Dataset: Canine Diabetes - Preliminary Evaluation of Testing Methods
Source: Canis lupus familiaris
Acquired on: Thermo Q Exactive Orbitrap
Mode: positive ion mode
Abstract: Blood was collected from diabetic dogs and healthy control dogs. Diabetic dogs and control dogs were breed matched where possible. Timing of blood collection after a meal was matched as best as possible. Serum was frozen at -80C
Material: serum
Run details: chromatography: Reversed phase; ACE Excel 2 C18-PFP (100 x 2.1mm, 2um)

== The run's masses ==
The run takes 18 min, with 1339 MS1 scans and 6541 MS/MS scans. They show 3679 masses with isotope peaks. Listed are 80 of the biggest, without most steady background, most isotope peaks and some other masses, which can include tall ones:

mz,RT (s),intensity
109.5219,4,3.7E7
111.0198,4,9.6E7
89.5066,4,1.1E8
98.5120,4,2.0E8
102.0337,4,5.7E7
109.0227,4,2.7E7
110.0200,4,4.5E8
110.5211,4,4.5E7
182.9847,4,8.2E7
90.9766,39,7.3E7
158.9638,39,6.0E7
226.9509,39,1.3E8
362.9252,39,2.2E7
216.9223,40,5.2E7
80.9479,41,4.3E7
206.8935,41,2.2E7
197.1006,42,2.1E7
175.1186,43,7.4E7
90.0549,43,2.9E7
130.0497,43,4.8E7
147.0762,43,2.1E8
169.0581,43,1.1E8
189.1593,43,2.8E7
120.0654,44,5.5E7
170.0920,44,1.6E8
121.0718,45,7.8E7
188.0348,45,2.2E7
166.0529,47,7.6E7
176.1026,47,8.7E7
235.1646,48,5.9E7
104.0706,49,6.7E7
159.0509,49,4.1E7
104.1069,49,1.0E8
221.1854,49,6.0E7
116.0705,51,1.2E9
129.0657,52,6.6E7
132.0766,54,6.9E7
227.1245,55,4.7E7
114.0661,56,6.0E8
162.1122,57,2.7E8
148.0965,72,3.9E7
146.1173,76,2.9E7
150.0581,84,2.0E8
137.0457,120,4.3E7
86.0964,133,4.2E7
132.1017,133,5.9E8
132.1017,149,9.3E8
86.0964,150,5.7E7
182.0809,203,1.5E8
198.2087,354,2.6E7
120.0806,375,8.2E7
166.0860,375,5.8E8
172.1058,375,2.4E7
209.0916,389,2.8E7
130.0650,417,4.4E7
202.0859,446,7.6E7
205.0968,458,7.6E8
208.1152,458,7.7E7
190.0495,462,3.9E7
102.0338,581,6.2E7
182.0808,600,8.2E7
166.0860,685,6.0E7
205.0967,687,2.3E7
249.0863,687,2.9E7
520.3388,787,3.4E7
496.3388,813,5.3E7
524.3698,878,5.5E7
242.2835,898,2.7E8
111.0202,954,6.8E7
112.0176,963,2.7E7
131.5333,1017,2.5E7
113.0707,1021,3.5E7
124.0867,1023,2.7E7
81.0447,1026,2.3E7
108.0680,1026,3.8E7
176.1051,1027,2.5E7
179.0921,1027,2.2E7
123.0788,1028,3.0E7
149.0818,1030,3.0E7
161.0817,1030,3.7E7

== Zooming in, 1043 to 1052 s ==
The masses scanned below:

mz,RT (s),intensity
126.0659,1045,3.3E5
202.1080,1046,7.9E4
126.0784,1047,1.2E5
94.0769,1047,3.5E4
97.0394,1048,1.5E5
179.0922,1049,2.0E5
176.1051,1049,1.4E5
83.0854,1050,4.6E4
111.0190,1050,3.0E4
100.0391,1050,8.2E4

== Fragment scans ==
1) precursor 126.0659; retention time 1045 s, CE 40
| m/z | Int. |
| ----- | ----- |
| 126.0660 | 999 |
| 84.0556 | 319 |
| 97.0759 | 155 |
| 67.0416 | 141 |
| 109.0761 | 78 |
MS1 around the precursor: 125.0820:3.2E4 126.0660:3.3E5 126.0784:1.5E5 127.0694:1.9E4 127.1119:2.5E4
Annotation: Likely formula C5H7N3O ([M+H]+, ion C5H8N3O+). (p = 0.89).
Structure candidates for C5H7N3O [M+H]+, most likely first:
- 1-(2-amino-1H-imidazol-5-yl)ethanone, CC(=O)c1cnc(N)[nH]1 0.05
- N-(1H-pyrazol-3-yl)acetamide, CC(=O)Nc1cc[nH]n1 0.04
- N-(1H-imidazol-5-yl)acetamide, CC(=O)Nc1cnc[nH]1 0.03
- something else 0.88
Annotated peaks:
- m/z 126.0660 C5H8N3O+ (precursor)
- m/z 84.0556 C3H6N3+

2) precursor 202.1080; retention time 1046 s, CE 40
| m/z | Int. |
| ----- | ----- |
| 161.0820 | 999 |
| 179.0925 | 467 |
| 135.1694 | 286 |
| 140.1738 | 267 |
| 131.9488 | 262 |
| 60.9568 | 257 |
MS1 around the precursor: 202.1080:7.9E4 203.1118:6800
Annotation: Composition C10H12N5+; not identified further. A better scan would help confirm this. Some main peaks are unassigned, so the spectrum may be mixed.

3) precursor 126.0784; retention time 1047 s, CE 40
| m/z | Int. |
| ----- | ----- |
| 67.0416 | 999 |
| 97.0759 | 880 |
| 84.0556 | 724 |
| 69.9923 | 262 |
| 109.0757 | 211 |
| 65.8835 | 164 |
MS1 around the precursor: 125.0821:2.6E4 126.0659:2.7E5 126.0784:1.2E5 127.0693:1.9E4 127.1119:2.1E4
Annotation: No confident formula. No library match. The spectrum may be mixed.

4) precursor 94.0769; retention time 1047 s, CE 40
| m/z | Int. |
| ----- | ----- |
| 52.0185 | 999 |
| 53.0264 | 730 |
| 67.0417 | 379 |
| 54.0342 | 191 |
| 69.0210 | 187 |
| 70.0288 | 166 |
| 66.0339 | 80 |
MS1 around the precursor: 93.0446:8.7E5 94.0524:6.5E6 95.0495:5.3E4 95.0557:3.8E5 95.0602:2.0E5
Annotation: No confident formula. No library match. The spectrum may be mixed.

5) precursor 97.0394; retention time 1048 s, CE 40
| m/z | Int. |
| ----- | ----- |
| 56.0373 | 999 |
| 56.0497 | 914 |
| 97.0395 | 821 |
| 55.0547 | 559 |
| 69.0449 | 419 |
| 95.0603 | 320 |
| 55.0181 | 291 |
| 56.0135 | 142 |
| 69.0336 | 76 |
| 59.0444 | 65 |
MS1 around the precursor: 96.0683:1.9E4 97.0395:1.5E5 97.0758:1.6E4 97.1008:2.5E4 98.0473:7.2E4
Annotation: Best ion formula, uncertain: C4H5N2O+. (p = 0.72).
Annotated peaks:
- m/z 97.0395 C4H5N2O+ (precursor)
- m/z 69.0449 C3H5N2+
- m/z 56.0135 C2H2NO+
- m/z 55.0181 C3H3O+

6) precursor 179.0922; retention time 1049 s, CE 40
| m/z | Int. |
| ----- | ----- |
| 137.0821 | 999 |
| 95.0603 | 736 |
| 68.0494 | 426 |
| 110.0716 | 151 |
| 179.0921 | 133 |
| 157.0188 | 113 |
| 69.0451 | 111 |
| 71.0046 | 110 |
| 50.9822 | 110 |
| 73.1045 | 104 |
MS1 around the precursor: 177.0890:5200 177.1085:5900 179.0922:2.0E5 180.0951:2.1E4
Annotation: Likely formula C8H10N4O ([M+H]+, ion C8H11N4O+). (p = 0.88).
Annotated peaks:
- m/z 179.0921 C8H11N4O+ (precursor)
- m/z 137.0821 C6H9N4+
- m/z 110.0716 C5H8N3+
- m/z 95.0603 C5H7N2+
- m/z 69.0451 C3H5N2+
- m/z 68.0494 C4H6N+

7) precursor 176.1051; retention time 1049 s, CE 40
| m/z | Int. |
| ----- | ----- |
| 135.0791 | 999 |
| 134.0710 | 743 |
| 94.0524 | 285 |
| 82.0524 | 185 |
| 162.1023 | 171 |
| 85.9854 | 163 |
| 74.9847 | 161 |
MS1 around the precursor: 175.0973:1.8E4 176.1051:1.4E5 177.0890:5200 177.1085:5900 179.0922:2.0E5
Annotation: No confident formula. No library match.

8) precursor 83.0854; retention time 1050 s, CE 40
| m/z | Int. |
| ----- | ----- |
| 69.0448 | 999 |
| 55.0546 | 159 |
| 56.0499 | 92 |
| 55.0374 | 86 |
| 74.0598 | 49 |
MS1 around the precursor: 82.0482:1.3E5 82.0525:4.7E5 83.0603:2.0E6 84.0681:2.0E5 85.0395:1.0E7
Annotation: Best ion formula, uncertain: C6H11+. Possibly formed in the source. The spectrum may be mixed.

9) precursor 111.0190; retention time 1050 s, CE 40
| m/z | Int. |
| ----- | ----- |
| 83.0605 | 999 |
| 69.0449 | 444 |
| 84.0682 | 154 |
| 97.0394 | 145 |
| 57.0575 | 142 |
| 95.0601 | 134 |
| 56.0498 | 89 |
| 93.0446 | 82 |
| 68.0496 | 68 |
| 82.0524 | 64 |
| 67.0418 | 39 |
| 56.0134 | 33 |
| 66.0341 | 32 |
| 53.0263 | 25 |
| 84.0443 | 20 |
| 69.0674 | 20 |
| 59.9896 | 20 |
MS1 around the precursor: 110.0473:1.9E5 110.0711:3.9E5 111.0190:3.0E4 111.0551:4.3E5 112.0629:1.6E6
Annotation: No confident formula. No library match. The spectrum may be mixed.

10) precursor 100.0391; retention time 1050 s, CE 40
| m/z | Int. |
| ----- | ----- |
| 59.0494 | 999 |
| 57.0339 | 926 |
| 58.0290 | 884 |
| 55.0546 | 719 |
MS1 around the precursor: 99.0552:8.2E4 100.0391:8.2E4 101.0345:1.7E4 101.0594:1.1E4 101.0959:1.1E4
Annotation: Likely formula C4H5NO2 ([M+H]+, ion C4H6NO2+). (p = 0.77).
Structure candidates for C4H5NO2 [M+H]+, most likely first:
- Succinimide, O=C1CCC(=O)N1 0.33
- something else 0.67
Annotated peaks:
- m/z 58.0290 C2H4NO+
- m/z 57.0339 C3H5O+

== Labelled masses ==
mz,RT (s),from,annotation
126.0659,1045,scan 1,probably C5H7N3O [M+H]+
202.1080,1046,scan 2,probably C10H12N5+ (the spectrum may be mixed)
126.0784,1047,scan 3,unassigned
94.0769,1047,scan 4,unassigned
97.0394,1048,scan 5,tentatively C4H5N2O+
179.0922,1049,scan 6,probably C8H10N4O [M+H]+
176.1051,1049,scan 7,unassigned
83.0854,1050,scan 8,tentatively C6H11+ (the spectrum may be mixed)
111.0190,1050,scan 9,unassigned
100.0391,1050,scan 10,probably C4H5NO2 [M+H]+